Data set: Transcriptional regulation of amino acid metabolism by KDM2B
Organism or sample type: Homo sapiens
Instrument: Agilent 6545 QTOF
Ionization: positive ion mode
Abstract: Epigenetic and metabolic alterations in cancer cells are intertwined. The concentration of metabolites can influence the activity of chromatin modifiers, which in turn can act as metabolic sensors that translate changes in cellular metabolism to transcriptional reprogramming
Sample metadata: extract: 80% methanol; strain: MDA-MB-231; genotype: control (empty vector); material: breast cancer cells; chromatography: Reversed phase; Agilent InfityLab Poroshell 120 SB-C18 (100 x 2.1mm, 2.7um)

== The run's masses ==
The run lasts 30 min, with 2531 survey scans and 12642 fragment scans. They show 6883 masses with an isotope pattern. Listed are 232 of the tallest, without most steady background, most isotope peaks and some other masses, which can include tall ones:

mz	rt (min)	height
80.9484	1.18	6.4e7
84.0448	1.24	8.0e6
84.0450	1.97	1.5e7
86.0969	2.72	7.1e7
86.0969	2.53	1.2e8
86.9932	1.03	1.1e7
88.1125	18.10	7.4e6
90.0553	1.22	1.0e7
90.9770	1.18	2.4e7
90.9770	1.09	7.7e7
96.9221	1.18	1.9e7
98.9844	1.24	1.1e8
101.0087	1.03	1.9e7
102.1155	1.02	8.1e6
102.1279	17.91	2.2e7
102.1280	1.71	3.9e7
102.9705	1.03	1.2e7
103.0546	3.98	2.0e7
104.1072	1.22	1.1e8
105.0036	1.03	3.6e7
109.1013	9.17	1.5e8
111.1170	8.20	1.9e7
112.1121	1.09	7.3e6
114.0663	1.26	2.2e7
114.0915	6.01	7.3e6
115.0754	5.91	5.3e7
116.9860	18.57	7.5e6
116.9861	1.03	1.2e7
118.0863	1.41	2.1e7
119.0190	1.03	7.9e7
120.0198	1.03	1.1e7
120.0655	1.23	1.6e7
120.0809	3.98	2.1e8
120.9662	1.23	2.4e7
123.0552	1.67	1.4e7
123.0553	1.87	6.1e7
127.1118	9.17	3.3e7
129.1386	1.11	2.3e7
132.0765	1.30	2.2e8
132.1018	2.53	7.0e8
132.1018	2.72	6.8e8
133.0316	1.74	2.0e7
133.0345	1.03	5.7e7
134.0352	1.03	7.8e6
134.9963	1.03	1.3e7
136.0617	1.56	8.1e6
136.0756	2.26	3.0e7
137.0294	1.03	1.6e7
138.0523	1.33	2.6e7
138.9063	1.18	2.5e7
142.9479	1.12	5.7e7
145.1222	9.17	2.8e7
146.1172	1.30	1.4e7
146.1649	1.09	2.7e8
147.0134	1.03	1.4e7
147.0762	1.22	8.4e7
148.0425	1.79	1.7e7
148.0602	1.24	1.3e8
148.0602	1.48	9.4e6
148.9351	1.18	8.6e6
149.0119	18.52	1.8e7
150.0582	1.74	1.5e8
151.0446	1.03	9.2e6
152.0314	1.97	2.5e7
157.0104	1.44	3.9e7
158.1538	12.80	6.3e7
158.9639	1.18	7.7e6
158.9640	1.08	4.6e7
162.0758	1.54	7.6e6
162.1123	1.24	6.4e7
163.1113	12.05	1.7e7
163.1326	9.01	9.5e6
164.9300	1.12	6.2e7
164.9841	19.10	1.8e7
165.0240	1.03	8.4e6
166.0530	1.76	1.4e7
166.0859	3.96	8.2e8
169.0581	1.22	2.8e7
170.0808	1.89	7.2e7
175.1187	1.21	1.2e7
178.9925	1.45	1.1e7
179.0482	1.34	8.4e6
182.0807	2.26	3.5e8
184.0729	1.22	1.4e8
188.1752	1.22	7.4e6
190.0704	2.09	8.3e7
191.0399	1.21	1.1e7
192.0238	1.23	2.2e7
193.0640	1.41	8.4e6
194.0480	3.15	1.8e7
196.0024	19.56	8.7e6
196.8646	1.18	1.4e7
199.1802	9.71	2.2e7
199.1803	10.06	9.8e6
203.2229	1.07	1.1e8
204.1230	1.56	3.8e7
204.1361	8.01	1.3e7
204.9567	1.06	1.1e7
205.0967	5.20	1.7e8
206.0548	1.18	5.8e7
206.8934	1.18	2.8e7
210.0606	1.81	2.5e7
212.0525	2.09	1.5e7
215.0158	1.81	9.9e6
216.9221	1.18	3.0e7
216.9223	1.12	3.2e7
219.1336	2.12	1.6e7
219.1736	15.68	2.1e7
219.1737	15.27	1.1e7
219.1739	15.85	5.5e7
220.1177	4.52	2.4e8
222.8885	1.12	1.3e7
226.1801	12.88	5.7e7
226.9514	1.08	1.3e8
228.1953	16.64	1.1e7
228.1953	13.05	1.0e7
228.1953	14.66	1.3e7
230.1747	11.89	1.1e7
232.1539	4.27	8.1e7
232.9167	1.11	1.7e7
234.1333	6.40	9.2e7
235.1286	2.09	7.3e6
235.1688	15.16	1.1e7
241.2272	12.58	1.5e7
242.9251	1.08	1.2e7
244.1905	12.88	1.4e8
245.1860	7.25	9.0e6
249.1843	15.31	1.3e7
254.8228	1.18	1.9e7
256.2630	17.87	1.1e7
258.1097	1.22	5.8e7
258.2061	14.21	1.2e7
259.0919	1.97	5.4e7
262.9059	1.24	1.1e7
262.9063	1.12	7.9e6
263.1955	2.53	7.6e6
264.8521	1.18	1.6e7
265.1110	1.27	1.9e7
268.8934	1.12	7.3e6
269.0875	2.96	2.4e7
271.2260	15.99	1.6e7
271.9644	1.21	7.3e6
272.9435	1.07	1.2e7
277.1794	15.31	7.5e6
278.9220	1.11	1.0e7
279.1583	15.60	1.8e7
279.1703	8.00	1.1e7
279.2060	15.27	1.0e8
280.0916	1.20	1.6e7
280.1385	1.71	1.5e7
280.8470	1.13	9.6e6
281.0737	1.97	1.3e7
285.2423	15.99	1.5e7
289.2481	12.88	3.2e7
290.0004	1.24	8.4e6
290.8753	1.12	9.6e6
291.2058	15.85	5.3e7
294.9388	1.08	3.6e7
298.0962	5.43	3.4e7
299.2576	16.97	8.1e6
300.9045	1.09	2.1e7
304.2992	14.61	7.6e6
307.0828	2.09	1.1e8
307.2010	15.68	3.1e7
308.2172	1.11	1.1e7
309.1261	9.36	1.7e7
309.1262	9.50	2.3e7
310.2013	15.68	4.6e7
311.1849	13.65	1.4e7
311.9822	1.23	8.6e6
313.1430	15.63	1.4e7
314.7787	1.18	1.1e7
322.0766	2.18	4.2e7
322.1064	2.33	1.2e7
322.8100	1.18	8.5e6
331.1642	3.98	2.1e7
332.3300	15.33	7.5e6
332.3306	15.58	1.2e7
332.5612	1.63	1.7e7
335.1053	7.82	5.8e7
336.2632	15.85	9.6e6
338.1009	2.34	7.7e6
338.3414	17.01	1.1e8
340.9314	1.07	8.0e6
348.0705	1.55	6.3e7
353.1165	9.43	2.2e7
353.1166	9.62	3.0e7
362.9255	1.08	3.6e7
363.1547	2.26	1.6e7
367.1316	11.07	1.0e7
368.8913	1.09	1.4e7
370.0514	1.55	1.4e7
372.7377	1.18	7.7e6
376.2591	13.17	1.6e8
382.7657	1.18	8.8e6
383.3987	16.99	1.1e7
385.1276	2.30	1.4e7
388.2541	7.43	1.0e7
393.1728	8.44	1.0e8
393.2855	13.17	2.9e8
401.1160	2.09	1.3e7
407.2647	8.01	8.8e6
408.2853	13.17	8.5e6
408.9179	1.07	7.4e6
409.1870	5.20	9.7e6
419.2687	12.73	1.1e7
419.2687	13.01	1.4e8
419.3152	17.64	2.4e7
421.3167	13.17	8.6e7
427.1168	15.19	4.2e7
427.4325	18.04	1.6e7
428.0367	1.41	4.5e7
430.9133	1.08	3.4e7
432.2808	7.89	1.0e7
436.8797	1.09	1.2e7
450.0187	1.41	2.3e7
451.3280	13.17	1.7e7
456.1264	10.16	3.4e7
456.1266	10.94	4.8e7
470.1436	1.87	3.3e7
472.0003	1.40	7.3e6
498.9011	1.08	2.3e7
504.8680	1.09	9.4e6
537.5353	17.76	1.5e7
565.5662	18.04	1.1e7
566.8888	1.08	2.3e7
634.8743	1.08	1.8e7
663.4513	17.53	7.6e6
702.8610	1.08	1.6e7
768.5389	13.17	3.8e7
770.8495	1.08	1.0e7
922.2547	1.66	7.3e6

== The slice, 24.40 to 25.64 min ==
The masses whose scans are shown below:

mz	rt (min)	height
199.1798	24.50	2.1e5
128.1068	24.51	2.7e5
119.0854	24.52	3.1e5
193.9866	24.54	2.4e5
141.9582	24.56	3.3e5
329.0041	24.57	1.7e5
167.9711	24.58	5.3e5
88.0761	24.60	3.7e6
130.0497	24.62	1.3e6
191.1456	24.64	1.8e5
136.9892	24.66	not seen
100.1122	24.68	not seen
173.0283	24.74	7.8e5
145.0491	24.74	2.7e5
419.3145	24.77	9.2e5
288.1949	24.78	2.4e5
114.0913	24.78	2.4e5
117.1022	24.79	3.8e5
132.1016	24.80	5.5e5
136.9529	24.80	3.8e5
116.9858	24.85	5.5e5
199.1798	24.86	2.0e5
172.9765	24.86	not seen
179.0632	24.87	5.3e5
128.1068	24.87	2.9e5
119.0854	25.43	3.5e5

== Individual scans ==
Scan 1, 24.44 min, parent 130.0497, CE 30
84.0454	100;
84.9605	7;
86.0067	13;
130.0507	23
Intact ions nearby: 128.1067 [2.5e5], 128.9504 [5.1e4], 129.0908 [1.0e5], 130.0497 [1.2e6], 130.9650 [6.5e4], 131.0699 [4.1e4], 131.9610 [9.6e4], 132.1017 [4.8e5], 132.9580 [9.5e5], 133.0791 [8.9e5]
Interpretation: Composition C5H8NO3+; not identified further. Confidence 0.99. Class: Carboxylic acids and derivatives.
Peak assignments: 84.0454: C4H6NO+; 130.0507: C5H8NO3+ precursor

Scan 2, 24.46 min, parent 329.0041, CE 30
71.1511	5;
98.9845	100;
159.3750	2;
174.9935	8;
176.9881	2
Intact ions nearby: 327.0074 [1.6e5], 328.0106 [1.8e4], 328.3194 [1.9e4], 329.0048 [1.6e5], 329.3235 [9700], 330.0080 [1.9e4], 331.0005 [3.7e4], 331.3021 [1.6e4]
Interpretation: Ion formula probably C9H19Cl3O4P+. What was isolated is the M+2 isotope of that ion. Confidence 0.81.

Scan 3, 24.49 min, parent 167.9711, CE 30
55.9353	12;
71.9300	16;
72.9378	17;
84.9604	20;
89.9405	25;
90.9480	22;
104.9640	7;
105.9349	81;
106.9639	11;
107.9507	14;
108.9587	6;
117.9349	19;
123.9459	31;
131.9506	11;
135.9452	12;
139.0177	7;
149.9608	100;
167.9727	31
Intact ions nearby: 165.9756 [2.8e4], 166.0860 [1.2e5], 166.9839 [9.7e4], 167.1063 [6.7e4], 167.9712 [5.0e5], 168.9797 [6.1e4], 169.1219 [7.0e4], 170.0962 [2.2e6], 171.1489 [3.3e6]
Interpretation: Likely inorganic or metal-containing ion. Confidence 0.80.

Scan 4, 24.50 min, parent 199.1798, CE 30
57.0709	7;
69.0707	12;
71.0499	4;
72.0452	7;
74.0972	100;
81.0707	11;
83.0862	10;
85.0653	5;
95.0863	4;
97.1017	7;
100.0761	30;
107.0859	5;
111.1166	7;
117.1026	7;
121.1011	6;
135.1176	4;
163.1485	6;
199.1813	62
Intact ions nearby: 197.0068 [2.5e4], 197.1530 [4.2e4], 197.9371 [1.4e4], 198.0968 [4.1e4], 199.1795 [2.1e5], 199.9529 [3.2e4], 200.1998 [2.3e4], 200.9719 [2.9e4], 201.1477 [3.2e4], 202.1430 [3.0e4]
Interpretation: Likely formula C11H22N2O ([M+H]+, ion C11H23N2O+). Confidence 0.93. Class: Organic carbonic acids and derivatives.
Peak assignments: 57.0709: C4H9+; 69.0707: C5H9+; 72.0452: C3H6NO+; 74.0972: C4H12N+; 81.0707: C6H9+; 83.0862: C6H11+; 85.0653: C5H9O+; 95.0863: C7H11+; 97.1017: C7H13+; 100.0761: C5H10NO+; 107.0859: C8H11+; 111.1166: C8H15+; 117.1026: C5H13N2O+; 121.1011: C9H13+; 199.1813: C11H23N2O+ precursor
Chance of each structure for C11H22N2O [M+H]+: 3-cyclohexyl-1,1-diethylurea, CCN(CC)C(=O)NC1CCCCC1 27%; something else 73%

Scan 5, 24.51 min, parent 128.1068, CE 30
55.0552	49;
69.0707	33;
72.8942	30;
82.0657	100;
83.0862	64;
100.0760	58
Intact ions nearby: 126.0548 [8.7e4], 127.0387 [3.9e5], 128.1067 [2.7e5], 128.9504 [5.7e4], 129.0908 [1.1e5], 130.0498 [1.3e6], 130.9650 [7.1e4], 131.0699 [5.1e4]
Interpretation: Composition C7H14NO+; not identified further. Confidence 1.00.
Peak assignments: 55.0552: C4H7+; 69.0707: C5H9+; 82.0657: C5H8N+; 83.0862: C6H11+; 100.0760: C5H10NO+
Chance of each structure for C7H13NO [M+H]+: N-Cyclohexylformamide, O=CNC1CCCCC1 21%; something else 79%

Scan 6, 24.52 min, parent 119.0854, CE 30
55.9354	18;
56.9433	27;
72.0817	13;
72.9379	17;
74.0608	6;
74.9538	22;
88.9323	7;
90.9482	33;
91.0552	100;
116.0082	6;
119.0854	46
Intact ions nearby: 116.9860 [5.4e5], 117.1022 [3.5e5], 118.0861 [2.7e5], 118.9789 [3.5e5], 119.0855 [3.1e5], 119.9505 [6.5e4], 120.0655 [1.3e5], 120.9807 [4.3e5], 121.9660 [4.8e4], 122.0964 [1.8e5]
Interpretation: Composition C9H11+; not identified further. Possibly formed in the source. The spectrum may be mixed.

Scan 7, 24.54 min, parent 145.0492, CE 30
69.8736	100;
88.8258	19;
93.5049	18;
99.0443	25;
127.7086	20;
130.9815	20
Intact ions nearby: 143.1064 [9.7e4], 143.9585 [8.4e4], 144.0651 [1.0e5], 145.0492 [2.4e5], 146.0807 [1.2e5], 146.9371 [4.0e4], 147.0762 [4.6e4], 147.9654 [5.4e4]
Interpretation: Composition C6H9O4+; not identified further. This scan alone may not settle the call. Much of the strong signal is not assigned to this ion.

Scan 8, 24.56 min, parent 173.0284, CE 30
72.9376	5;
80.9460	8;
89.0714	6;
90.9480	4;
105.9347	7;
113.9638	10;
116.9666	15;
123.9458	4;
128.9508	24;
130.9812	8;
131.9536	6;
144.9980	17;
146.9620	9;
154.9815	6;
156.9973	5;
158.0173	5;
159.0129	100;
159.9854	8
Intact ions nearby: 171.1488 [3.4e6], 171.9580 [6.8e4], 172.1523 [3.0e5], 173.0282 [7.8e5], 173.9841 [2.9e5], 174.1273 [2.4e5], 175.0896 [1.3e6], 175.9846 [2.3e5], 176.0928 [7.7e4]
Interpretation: Likely inorganic or metal-containing ion. Confidence 0.80.

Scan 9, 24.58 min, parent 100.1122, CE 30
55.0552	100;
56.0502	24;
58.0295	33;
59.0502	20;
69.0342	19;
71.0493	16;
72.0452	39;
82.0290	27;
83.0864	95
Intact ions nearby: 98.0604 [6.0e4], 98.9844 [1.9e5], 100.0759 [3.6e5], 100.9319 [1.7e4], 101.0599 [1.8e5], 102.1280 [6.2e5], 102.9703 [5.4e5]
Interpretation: Likely formula C6H13N ([M+H]+, ion C6H14N+). Confidence 0.96.
Peak assignments: 55.0552: C4H7+; 56.0502: C3H6N+; 83.0864: C6H11+
Chance of each structure for C6H13N [M+H]+: Cyclohexylamine, NC1CCCCC1 43%; something else 57%

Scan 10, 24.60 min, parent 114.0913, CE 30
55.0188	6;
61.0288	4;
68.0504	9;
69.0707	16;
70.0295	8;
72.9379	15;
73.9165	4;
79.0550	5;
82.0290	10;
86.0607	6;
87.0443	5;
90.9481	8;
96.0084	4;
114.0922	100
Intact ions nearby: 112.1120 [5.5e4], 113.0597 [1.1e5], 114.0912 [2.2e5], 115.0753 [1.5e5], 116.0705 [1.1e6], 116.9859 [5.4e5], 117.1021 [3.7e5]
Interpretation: [M+H]+ of C6H11NO, probably Caprolactam, OC1=NCCCCC1. Confidence 0.76.
Peak assignments: 55.0188: C3H3O+; 68.0504: C4H6N+; 69.0707: C5H9+; 70.0295: C3H4NO+; 79.0550: C6H7+; 86.0607: C4H8NO+; 114.0922: C6H12NO+ precursor
Chance of each structure for C6H11NO [M+H]+: Caprolactam, OC1=NCCCCC1 76%; something else 24%

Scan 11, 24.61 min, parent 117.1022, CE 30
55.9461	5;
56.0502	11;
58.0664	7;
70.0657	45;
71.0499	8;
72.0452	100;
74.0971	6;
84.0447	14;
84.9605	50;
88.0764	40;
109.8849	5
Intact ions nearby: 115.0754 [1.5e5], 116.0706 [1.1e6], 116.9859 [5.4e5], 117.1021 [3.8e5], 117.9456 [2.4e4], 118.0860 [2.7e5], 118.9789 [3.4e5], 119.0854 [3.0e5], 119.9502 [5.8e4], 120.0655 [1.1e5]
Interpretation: Likely formula C5H12N2O ([M+H]+, ion C5H13N2O+). Confidence 0.90. The spectrum may be mixed.
Peak assignments: 56.0502: C3H6N+; 70.0657: C4H8N+; 71.0499: C4H7O+; 72.0452: C3H6NO+; 74.0971: C4H12N+; 88.0764: C4H10NO+
Chance of each structure for C5H12N2O [M+H]+: Tetramethylurea, CN(C)C(=O)N(C)C 56%; something else 44%

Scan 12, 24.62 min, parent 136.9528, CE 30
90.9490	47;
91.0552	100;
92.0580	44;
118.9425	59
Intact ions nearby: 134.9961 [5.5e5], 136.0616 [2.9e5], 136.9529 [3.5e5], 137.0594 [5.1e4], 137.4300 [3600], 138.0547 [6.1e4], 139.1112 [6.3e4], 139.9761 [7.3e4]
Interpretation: Probably not a sample metabolite as such: iron adduct ion, FeCH5O4+. This scan alone may not settle the call. Confidence 0.93.

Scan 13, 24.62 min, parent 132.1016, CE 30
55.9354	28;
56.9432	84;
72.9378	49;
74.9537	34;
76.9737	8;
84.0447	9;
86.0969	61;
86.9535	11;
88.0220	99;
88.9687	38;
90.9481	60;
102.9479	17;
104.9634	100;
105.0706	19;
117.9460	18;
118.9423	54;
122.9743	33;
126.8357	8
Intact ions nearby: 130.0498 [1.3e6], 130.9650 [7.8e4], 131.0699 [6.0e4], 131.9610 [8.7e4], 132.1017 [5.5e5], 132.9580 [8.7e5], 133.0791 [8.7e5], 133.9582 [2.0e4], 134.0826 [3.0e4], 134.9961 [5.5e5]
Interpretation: Composition C6H14NO2+; not identified further. Much of the strong signal is not assigned to this ion.

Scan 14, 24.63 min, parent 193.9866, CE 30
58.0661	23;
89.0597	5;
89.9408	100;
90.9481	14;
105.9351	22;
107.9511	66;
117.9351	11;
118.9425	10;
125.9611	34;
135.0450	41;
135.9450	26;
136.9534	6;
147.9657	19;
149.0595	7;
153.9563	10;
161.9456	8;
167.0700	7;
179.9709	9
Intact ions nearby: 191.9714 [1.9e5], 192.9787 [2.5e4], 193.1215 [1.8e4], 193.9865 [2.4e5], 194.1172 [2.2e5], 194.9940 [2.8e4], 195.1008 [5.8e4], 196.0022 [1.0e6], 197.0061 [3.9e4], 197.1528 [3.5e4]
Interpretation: Likely inorganic or metal-containing ion. Confidence 0.80.

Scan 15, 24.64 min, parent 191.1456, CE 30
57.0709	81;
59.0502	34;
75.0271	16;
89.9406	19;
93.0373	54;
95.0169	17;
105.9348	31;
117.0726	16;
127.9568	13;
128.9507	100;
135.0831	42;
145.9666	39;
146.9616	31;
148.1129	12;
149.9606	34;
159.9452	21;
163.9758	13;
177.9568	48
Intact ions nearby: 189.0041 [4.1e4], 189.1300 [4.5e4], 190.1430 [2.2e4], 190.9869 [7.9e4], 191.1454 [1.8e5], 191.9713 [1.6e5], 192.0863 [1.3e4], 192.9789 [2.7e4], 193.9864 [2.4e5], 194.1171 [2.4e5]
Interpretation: Losses from the precursor: C4H8 to 135.0831.

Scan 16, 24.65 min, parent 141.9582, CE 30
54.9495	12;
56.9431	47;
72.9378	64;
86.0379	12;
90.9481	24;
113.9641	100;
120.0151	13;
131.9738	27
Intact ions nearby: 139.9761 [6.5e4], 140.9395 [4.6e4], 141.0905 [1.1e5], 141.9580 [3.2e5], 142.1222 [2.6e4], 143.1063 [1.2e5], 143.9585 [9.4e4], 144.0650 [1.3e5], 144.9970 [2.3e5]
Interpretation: Likely inorganic or metal-containing ion. Confidence 0.80.

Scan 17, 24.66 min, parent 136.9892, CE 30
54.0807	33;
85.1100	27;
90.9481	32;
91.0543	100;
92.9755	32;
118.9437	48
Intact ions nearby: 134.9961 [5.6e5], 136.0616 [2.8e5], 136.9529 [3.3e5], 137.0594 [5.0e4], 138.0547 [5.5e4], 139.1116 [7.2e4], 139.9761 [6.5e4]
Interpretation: Likely inorganic or metal-containing ion. This scan alone may not settle the call. Confidence 0.78.

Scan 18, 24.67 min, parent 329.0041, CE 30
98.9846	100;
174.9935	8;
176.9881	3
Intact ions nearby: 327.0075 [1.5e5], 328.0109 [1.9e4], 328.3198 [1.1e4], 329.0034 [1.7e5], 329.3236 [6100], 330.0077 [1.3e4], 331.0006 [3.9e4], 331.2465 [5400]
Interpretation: Ion formula probably C9H19Cl3O4P+. What was isolated is the M+2 isotope of that ion. Confidence 0.84.

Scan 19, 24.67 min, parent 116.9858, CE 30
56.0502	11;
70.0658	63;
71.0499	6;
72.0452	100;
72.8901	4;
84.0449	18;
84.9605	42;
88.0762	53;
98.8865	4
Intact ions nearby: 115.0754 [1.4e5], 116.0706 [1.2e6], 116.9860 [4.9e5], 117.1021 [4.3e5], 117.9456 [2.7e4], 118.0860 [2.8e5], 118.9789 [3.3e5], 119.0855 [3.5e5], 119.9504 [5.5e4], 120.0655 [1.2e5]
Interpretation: Losses from the precursor: CH4O to 84.9605.

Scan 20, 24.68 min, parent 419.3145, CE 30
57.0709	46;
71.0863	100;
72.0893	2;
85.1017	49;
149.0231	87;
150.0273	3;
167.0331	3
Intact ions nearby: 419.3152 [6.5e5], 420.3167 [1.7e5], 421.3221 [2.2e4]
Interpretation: Small ions: 85.1017 C6H13+, 71.0863 C5H11+.

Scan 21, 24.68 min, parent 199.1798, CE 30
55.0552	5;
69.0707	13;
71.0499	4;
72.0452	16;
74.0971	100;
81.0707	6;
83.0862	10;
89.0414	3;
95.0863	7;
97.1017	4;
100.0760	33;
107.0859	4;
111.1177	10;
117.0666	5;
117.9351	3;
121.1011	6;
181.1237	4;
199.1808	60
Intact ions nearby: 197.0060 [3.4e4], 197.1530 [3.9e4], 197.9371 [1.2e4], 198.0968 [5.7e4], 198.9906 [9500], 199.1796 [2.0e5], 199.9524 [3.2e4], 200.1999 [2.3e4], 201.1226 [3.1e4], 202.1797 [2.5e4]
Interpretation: Likely formula C11H22N2O ([M+H]+, ion C11H23N2O+). Confidence 0.96. Class: Organic carbonic acids and derivatives.
Peak assignments: 55.0552: C4H7+; 69.0707: C5H9+; 72.0452: C3H6NO+; 74.0971: C4H12N+; 81.0707: C6H9+; 83.0862: C6H11+; 95.0863: C7H11+; 97.1017: C7H13+; 100.0760: C5H10NO+; 107.0859: C8H11+; 111.1177: C8H15+; 121.1011: C9H13+; 199.1808: C11H23N2O+ precursor
Chance of each structure for C11H22N2O [M+H]+: 3-cyclohexyl-1,1-diethylurea, CCN(CC)C(=O)NC1CCCCC1 26%; something else 74%

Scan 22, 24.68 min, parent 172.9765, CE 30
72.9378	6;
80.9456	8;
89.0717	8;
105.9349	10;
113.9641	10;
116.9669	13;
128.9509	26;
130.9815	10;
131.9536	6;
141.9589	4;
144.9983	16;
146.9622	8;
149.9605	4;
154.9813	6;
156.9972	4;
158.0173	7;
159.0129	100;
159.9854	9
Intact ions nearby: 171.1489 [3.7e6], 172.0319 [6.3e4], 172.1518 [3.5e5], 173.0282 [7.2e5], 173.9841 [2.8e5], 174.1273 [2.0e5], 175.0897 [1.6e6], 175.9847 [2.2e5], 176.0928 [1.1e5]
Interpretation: Likely inorganic or metal-containing ion. Confidence 0.80.

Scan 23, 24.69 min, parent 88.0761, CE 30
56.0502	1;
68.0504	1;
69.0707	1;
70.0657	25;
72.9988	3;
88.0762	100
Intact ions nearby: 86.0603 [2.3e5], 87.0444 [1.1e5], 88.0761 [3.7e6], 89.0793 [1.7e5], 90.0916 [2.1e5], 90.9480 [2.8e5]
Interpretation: Composition C4H10NO+; not identified further. Confidence 0.92.
Peak assignments: 70.0657: C4H8N+; 88.0762: C4H10NO+ precursor
Chance of each structure: Diethanolamine, OCCNCCO as [M+H-H2O]+ 28%; 1,2-dimethylaziridin-2-ol, CN1CC1(C)O as [M+H]+ 5%; 2-(1-Aziridinyl)ethanol, OCCN1CC1 as [M+H]+ 4%; something else 63%

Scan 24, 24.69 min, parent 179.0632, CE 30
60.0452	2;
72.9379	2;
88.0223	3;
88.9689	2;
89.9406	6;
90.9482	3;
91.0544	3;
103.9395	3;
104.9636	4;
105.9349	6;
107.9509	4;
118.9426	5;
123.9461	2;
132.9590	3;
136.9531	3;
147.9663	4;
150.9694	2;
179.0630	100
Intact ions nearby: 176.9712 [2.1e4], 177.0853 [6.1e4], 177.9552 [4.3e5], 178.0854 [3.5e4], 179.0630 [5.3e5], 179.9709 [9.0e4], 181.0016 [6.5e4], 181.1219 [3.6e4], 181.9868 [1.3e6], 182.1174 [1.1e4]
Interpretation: Likely inorganic or metal-containing ion. Confidence 0.80.

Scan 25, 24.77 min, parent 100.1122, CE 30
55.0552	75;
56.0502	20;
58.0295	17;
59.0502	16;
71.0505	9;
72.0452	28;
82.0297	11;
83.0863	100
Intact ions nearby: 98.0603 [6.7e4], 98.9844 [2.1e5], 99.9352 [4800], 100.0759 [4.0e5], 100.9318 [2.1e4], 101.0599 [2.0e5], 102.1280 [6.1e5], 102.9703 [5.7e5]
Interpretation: Likely formula C6H13N ([M+H]+, ion C6H14N+). Confidence 0.96.
Peak assignments: 55.0552: C4H7+; 56.0502: C3H6N+; 83.0863: C6H11+
Chance of each structure for C6H13N [M+H]+: Cyclohexylamine, NC1CCCCC1 43%; something else 57%

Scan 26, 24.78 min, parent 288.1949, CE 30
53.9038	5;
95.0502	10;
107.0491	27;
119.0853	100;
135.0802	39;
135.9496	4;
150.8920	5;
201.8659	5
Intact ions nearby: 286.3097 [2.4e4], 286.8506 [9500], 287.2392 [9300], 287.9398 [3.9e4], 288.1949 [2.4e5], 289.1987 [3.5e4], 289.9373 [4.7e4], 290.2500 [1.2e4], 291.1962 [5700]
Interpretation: Likely formula C18H22O2 ([M+NH4]+, ion C18H26NO2+). Confidence 0.97. Class: Benzene and substituted derivatives.
Peak assignments: 95.0502: C6H7O+; 107.0491: C7H7O+; 119.0853: C9H11+; 135.0802: C9H11O+
Chance of each structure for C18H22O2 [M+NH4]+: Dicumyl peroxide, CC(C)(OOC(C)(C)c1ccccc1)c1ccccc1 10%; something else 90%

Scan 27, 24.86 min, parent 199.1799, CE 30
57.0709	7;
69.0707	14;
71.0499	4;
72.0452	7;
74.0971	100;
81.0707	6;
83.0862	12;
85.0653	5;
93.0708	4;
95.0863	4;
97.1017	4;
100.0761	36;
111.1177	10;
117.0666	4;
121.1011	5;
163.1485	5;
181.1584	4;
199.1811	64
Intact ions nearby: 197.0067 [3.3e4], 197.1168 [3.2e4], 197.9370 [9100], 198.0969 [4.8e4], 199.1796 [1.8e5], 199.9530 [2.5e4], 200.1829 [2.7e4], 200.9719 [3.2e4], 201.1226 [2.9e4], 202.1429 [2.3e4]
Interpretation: Likely formula C11H22N2O ([M+H]+, ion C11H23N2O+). Confidence 0.96. Class: Organic carbonic acids and derivatives.
Peak assignments: 57.0709: C4H9+; 69.0707: C5H9+; 72.0452: C3H6NO+; 74.0971: C4H12N+; 81.0707: C6H9+; 83.0862: C6H11+; 85.0653: C5H9O+; 95.0863: C7H11+; 97.1017: C7H13+; 100.0761: C5H10NO+; 111.1177: C8H15+; 121.1011: C9H13+; 199.1811: C11H23N2O+ precursor
Chance of each structure for C11H22N2O [M+H]+: 3-cyclohexyl-1,1-diethylurea, CCN(CC)C(=O)NC1CCCCC1 27%; something else 73%

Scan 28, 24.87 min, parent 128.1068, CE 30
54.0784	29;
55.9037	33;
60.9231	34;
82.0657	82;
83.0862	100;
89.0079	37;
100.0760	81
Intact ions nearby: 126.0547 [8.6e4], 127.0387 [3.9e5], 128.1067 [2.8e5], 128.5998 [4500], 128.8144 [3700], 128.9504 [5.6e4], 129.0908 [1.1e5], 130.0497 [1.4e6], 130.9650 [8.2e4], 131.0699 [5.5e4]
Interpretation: Composition C7H14NO+; not identified further. Confidence 1.00.
Peak assignments: 82.0657: C5H8N+; 83.0862: C6H11+; 100.0760: C5H10NO+
Chance of each structure for C7H13NO [M+H]+: Cyclohexanecarboxamide, NC(=O)C1CCCCC1 8%; N-Cyclohexylformamide, O=CNC1CCCCC1 8%; something else 84%

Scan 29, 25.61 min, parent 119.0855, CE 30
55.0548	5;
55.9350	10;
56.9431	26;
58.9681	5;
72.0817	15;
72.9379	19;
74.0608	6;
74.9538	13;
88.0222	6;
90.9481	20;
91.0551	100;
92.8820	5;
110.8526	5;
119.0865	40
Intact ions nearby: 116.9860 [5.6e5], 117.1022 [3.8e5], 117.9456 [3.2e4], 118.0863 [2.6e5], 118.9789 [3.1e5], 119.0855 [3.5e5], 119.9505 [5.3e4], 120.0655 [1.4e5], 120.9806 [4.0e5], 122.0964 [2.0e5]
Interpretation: Composition C9H11+; not identified further. Possibly formed in the source. Confidence 0.97.
Peak assignments: 55.0548: C4H7+; 91.0551: C7H7+; 119.0865: C9H11+ precursor

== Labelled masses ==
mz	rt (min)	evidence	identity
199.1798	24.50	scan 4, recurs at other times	probably C11H22N2O [M+H]+ (perhaps background, or a peak's tail)
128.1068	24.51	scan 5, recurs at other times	C7H14NO+ (perhaps background, or a peak's tail)
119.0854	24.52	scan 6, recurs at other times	probably C9H11+ (the spectrum may be mixed) (perhaps background, or a peak's tail)
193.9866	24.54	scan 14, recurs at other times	probably an inorganic or metal-containing ion (perhaps background, or a peak's tail)
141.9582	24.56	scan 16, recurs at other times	probably an inorganic or metal-containing ion (perhaps background, or a peak's tail)
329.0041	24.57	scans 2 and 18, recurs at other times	perhaps an isotope peak of C9H19Cl3O4P+ (perhaps background, or a peak's tail)
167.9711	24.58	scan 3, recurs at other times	probably an inorganic or metal-containing ion (perhaps background, or a peak's tail)
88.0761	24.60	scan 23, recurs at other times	C4H10NO+ (perhaps background, or a peak's tail)
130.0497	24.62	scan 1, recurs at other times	C5H8NO3+ (perhaps background, or a peak's tail)
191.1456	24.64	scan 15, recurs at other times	no label (perhaps background, or a peak's tail)
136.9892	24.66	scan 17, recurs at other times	probably an inorganic or metal-containing ion (not in the survey scan, so doubtful) (perhaps background, or a peak's tail)
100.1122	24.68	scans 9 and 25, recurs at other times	probably C6H13N [M+H]+ (not in the survey scan, so doubtful) (perhaps background, or a peak's tail)
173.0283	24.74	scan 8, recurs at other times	probably an inorganic or metal-containing ion (perhaps background, or a peak's tail)
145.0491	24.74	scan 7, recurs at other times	probably C6H9O4+ (the spectrum may be mixed) (perhaps background, or a peak's tail)
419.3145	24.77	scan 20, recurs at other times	no label (perhaps background, or a peak's tail)
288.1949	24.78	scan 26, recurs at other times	probably C18H22O2 [M+NH4]+ (perhaps background, or a peak's tail)
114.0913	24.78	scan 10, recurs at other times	likely Caprolactam, C6H11NO [M+H]+, usually a lab contaminant (perhaps background, or a peak's tail)
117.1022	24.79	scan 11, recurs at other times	probably C5H12N2O [M+H]+ (the spectrum may be mixed) (perhaps background, or a peak's tail)
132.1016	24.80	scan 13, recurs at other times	probably C6H14NO2+ (the spectrum may be mixed) (perhaps background, or a peak's tail)
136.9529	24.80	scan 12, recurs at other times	probably an iron adduct ion (perhaps background, or a peak's tail)
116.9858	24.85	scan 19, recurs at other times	no label (perhaps background, or a peak's tail)
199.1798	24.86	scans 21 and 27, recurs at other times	probably C11H22N2O [M+H]+ (perhaps background, or a peak's tail)
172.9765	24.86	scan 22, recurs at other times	probably an inorganic or metal-containing ion (not in the survey scan, so doubtful) (perhaps background, or a peak's tail)
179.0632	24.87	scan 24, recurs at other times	probably an inorganic or metal-containing ion (perhaps background, or a peak's tail)
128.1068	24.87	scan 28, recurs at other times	C7H14NO+ (perhaps background, or a peak's tail)
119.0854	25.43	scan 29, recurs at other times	probably C9H11+ (perhaps background, or a peak's tail)